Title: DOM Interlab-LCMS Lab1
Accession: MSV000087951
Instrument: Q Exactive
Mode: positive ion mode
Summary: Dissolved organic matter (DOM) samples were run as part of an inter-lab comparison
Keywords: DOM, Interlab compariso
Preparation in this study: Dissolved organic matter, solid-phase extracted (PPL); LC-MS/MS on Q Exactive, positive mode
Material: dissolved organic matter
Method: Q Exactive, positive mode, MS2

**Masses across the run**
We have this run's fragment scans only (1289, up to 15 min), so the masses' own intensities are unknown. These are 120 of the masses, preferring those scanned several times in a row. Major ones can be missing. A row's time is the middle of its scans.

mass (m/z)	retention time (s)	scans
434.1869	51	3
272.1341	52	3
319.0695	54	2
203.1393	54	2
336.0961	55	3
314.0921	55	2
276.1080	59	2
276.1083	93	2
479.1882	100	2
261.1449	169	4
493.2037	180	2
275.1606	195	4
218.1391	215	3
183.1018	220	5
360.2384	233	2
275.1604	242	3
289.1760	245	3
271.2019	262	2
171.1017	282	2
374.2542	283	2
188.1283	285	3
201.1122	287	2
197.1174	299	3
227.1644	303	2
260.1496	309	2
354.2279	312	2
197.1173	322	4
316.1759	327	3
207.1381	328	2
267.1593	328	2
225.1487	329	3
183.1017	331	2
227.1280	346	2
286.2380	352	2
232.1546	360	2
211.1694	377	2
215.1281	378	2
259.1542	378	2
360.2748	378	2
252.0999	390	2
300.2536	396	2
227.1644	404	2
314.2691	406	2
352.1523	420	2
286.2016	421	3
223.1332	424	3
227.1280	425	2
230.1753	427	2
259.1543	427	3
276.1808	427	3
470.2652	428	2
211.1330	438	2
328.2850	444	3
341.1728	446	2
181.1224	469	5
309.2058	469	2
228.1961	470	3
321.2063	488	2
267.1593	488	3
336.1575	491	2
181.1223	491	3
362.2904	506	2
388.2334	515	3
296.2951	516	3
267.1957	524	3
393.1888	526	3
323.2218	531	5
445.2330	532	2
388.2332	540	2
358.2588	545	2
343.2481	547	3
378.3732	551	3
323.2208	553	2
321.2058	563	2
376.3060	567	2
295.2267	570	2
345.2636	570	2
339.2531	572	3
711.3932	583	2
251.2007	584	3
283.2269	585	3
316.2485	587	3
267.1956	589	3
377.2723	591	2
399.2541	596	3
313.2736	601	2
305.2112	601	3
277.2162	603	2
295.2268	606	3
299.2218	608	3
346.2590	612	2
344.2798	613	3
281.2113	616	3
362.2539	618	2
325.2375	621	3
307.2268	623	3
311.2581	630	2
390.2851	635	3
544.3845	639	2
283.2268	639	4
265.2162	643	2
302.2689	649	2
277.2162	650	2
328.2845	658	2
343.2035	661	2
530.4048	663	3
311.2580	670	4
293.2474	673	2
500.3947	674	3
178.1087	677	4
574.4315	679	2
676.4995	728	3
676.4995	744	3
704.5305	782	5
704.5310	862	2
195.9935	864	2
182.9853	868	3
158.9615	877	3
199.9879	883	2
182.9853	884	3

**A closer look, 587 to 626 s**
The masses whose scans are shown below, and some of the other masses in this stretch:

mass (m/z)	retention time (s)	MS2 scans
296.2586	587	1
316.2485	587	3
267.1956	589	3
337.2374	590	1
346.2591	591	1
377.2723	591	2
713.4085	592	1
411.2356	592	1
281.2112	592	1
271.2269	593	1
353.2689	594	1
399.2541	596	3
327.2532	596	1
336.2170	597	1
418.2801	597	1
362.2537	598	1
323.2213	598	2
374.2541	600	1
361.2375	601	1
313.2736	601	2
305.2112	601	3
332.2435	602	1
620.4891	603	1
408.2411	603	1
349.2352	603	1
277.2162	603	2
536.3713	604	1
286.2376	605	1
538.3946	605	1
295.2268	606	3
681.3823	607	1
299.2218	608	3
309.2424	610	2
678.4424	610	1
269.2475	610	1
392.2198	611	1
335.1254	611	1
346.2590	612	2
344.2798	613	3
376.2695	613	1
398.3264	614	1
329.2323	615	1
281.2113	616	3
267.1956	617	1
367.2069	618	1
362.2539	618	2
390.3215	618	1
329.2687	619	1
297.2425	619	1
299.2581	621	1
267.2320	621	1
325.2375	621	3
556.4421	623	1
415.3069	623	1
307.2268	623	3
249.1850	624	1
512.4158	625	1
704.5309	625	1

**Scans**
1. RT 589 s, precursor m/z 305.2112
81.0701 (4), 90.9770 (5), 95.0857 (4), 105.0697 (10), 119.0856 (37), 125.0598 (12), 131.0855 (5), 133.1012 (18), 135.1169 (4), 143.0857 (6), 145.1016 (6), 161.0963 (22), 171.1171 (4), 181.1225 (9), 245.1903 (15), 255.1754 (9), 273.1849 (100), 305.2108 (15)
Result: Fragments: 273.1849 C18H25O2+, 161.0963 C11H13O+, 133.1012 C10H13+, 119.0856 C9H11+. Ion formula C19H29O3+; adduct and structure open. Confidence 1.00.

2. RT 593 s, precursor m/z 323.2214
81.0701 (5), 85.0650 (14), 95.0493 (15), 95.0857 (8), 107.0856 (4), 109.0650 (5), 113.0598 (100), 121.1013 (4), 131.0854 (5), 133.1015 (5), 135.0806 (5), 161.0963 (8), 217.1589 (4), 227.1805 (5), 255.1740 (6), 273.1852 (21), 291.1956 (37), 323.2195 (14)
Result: Peaks explained: 291.1956 C18H27O3+, 273.1852 C18H25O2+, 113.0598 C6H9O2+, 95.0493 C6H7O+. Ion formula C19H31O4+; adduct and structure open. Confidence 0.99.

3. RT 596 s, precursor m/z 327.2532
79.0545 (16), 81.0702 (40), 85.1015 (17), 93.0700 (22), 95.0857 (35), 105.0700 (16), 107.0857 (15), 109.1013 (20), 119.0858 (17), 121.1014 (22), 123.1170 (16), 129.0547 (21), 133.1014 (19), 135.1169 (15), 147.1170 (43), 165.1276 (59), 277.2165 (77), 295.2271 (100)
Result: Fragments: 295.2271 C18H31O3+, 277.2165 C18H29O2+, 165.1276 C11H17O+, 147.1170 C11H15+, 95.0857 C7H11+, 81.0702 C6H9+. Likely formula C19H34O4 ([M+H]+, ion C19H35O4+). Confidence 0.97. Class: Fatty Acyls.
Structure candidates for C19H34O4 [M+H]+, most likely first:
methyl 9,12-dioxooctadecanoate, CCCCCCC(=O)CCC(=O)CCCCCCCC(=O)OC: 0.22
methyl 8,11-dioxooctadecanoate, CCCCCCCC(=O)CCC(=O)CCCCCCC(=O)OC: 0.03
not listed: 0.75

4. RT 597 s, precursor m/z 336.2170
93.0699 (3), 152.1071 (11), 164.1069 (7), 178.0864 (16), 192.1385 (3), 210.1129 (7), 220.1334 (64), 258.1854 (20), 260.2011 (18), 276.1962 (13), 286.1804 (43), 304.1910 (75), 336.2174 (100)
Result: Fragments: 304.1910 C18H26NO3+, 220.1334 C13H18NO2+. Ion formula C19H30NO4+; adduct and structure open. Confidence 1.00.

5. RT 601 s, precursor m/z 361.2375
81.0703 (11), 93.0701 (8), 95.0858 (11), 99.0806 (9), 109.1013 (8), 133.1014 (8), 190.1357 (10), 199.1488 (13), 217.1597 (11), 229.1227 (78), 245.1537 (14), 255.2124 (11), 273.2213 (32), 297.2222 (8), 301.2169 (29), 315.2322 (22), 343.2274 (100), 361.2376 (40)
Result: Ion formula C22H33O4+; adduct and structure open. Confidence 1.00.

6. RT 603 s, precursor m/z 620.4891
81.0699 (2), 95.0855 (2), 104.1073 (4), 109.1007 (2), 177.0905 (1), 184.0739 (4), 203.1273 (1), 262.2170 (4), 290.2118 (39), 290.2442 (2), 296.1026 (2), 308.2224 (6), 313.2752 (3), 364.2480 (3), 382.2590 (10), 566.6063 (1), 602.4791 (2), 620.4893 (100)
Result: Assigned ions: 382.2590 C21H36NO5+, 364.2480 C21H34NO4+, 308.2224 C18H30NO3+, 290.2118 C18H28NO2+, 262.2170 C17H28NO+, 104.1073 C5H14NO+. Ion formula probably C37H66NO6+. Confidence 0.84.

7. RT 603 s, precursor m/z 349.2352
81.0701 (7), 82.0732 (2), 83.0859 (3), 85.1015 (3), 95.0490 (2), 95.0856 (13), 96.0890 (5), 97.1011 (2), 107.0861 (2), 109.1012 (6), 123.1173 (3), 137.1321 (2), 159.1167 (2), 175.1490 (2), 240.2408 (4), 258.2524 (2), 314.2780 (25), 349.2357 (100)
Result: Likely formula C19H34O4 ([M+Na]+, ion C19H34NaO4+). This ion alone may not settle the call. Confidence 0.74.

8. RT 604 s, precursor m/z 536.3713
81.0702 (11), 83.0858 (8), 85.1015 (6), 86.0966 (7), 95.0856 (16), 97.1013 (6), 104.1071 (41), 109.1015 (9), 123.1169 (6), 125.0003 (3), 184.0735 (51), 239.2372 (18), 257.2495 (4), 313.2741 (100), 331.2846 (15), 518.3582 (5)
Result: [M+H]+ of LPC 19:1, C27H54NO7P (rule-based lipid annotation).

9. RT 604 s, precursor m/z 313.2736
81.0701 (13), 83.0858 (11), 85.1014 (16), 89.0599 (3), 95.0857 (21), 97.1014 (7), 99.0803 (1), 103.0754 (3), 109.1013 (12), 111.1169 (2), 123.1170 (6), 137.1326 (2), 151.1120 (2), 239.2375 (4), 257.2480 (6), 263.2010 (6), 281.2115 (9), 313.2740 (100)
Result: Assigned ions: 109.1013 C8H13+, 97.1014 C7H13+, 95.0857 C7H11+, 85.1014 C6H13+, 83.0858 C6H11+, 81.0701 C6H9+. Ion formula C19H37O3+; adduct and structure open. Confidence 1.00. Class: Glycerolipids.

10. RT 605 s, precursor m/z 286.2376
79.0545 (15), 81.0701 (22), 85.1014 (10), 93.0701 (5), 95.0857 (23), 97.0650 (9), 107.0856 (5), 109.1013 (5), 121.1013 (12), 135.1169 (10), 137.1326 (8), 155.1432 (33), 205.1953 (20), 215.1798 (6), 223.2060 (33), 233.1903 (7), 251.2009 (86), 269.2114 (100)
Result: Fragments: 269.2114 C16H29O3+, 251.2009 C16H27O2+, 155.1432 C10H19O+. Ion formula C16H32NO3+; adduct and structure open. Confidence 1.00.

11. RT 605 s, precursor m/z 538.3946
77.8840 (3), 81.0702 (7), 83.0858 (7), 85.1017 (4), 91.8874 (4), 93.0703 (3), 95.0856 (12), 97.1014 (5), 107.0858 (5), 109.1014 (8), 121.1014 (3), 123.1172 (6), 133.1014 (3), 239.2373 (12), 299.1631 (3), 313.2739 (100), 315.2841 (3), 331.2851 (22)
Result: Fragments with one fitting formula: 123.1172 C9H15+, 109.1014 C8H13+, 95.0856 C7H11+, 83.0858 C6H11+, 81.0702 C6H9+. Formula candidates: C27H56NO9+ 0.70. If right, neutral C27H52O9, [M+NH4]+.

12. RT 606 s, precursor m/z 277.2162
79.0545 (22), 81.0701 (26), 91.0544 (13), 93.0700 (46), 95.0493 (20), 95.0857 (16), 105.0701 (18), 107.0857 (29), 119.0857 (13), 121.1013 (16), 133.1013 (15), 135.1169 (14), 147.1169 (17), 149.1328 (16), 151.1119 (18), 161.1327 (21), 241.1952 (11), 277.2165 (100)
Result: Assigned product ions: 107.0857 C8H11+, 93.0700 C7H9+, 81.0701 C6H9+. Ion formula C18H29O2+; adduct and structure open. Confidence 1.00.

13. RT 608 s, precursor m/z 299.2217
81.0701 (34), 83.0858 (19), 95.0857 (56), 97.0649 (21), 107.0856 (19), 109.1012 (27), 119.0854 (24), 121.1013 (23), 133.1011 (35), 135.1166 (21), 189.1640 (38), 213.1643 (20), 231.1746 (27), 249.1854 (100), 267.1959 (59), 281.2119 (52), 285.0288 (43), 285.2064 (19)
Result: Fragments: 281.2119 C17H29O3+, 267.1959 C16H27O3+, 249.1854 C16H25O2+, 95.0857 C7H11+. Likely formula C17H30O4 ([M+H]+, ion C17H31O4+). Confidence 0.92.

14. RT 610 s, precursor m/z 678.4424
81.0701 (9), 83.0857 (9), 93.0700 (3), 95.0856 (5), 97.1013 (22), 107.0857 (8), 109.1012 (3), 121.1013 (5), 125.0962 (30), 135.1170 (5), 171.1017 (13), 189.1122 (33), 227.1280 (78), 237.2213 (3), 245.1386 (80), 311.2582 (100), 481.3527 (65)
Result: Likely formula C34H60O12 ([M+NH4]+, ion C34H64NO12+). Confidence 0.96.

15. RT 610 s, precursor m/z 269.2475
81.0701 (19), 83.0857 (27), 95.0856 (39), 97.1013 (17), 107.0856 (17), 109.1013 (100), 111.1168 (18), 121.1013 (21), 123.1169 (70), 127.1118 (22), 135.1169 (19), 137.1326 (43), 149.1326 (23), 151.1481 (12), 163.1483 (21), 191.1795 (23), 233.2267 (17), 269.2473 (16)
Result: Likely formula C17H32O2 ([M+H]+, ion C17H33O2+). Confidence 0.83.

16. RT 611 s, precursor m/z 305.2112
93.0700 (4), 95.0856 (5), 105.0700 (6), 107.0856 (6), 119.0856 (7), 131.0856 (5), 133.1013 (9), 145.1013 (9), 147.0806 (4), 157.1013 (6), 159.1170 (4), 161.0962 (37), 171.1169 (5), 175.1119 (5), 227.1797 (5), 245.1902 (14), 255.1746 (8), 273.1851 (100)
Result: Ion formula C19H29O3+; adduct and structure open. Confidence 1.00.
Structure candidates for C19H28O3 [M+H]+, most likely first:
CCC=CC=C1C(=O)C=CC1CCCCCCCC(=O)OC: 0.20
not listed: 0.80

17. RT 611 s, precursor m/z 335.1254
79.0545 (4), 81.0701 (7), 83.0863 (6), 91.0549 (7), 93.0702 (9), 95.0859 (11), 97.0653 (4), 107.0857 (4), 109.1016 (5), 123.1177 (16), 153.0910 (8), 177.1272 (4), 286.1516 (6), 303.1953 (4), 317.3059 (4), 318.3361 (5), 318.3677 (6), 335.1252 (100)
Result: Fragment formulas: 153.0910 C9H13O2+, 123.1177 C9H15+, 95.0859 C7H11+, 93.0702 C7H9+, 91.0549 C7H7+, 81.0701 C6H9+. Ion formula probably C19H20NaO4+. Confidence 0.51.

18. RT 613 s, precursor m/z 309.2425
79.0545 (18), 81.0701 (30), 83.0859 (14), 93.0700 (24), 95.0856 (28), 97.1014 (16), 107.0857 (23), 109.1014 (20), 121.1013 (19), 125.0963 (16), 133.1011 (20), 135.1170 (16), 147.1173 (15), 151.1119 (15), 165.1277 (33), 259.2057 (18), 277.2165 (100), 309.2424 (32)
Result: Peaks explained: 277.2165 C18H29O2+, 165.1277 C11H17O+, 81.0701 C6H9+. Ion formula C19H33O3+; adduct and structure open. Confidence 1.00. Class: Fatty Acyls.

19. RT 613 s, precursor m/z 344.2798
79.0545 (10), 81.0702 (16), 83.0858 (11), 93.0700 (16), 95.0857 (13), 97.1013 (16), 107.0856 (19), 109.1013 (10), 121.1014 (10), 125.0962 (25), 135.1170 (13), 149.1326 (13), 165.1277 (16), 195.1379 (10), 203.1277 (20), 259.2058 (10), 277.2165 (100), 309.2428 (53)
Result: Ion formula C19H38NO4+; adduct and structure open. Confidence 1.00.

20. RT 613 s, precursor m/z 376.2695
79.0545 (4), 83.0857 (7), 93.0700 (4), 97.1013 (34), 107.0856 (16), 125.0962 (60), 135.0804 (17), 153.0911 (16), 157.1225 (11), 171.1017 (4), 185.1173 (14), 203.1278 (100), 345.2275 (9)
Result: Likely formula C19H34O6 ([M+NH4]+, ion C19H38NO6+). Confidence 0.99. Class: Fatty Acyls.
Structure candidates for C19H34O6 [M+NH4]+, most likely first:
COC(=O)CCCCCCCC(=O)OCCCCCCCCC(=O)O (in silico): 0.12
CCCCCCC(CC(=O)O)OC(=O)CCCCCCCCC(=O)O (in silico): 0.03
O=C(O)CCCCCCCCOC(=O)CCCCCCCCC(=O)O (in silico): 0.03
not listed: 0.82

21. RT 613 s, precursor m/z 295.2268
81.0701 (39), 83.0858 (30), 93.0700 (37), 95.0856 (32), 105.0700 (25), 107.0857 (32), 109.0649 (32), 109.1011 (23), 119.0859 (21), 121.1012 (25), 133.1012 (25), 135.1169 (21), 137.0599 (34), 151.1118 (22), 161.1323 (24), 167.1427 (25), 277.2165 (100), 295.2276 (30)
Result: Peaks explained: 277.2165 C18H29O2+, 93.0700 C7H9+, 81.0701 C6H9+. Ion formula C18H31O3+; adduct and structure open. Confidence 1.00.

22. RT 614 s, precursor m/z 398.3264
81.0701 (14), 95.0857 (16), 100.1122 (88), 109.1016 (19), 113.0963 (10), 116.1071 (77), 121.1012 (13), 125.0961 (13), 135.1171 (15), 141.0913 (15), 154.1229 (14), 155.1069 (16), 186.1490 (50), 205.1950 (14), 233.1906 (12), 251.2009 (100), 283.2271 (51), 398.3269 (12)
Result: Ion formula probably C23H44NO4+. Confidence 0.77.

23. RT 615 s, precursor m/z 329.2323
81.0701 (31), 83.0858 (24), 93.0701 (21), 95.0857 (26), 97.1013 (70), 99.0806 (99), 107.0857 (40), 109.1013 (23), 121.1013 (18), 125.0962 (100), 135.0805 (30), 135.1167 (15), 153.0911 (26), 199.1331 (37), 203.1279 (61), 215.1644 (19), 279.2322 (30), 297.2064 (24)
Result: Likely formula C18H32O5 ([M+H]+, ion C18H33O5+). Confidence 0.92.

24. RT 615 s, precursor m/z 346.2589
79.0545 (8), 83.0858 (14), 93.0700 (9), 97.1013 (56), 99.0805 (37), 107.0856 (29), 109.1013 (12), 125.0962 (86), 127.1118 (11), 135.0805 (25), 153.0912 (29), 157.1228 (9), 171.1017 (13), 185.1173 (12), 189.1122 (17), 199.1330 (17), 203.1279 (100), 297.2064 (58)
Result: Comes out with scan 23, and together they fit one molecule, C18H32O5, as [M+H]+ there and [M+NH4]+ here. The ion is then C18H36NO5+.

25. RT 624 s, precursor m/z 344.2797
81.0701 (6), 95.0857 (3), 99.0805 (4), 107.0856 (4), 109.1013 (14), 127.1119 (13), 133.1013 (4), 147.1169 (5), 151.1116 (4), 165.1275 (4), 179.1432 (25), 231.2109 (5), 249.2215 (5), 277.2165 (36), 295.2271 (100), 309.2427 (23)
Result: Ion formula C19H38NO4+; adduct and structure open. Confidence 1.00. Class: Fatty Acyls.

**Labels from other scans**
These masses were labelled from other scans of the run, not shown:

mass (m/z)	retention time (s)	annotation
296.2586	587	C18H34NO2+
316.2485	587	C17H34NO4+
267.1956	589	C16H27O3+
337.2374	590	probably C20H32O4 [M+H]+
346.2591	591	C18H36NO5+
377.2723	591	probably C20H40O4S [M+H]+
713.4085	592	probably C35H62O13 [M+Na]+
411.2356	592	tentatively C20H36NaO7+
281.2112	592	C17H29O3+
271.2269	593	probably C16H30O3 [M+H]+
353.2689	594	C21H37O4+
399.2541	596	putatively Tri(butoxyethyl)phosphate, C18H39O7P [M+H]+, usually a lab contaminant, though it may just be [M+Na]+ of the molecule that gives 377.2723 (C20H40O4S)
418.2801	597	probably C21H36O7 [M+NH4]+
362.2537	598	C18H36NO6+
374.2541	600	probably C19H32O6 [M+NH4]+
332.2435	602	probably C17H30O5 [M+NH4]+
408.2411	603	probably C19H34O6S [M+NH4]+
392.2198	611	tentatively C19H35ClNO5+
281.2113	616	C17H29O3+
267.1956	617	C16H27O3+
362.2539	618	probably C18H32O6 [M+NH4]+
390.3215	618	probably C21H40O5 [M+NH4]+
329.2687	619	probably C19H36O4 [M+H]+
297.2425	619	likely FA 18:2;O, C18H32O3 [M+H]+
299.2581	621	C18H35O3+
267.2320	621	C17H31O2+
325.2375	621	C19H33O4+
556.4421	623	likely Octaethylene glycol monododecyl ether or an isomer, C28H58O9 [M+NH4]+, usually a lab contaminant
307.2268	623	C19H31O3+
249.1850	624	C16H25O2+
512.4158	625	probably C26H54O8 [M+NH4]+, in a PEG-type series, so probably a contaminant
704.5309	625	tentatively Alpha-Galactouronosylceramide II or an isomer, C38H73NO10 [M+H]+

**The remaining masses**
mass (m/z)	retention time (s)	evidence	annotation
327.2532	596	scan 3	probably C19H34O4 [M+H]+
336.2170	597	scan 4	C19H30NO4+
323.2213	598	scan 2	C19H31O4+
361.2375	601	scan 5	C22H33O4+
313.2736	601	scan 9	C19H37O3+
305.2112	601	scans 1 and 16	C19H29O3+
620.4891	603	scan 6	tentatively C37H66NO6+
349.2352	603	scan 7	probably C19H34O4 [M+Na]+
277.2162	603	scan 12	C18H29O2+
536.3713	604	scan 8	LPC 19:1, C27H54NO7P [M+H]+
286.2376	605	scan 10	C16H32NO3+
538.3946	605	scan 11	no label
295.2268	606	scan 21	C18H31O3+
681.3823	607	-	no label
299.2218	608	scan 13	probably C17H30O4 [M+H]+
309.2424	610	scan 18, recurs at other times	C19H33O3+ (perhaps background, or a peak's tail)
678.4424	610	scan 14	probably C34H60O12 [M+NH4]+
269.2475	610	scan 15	probably C17H32O2 [M+H]+
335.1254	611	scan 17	tentatively C19H20NaO4+
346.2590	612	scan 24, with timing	probably [M+NH4]+ of the molecule that gives 329.2323 (C18H32O5)
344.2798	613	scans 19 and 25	C19H38NO4+
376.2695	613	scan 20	probably C19H34O6 [M+NH4]+
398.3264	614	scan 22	tentatively C23H44NO4+
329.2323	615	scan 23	probably C18H32O5 [M+H]+
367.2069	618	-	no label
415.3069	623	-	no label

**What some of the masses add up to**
- At 615 s, 2 masses probably come from one molecule, C18H32O5: 329.2323 [M+H]+ and 346.2590 [M+NH4]+.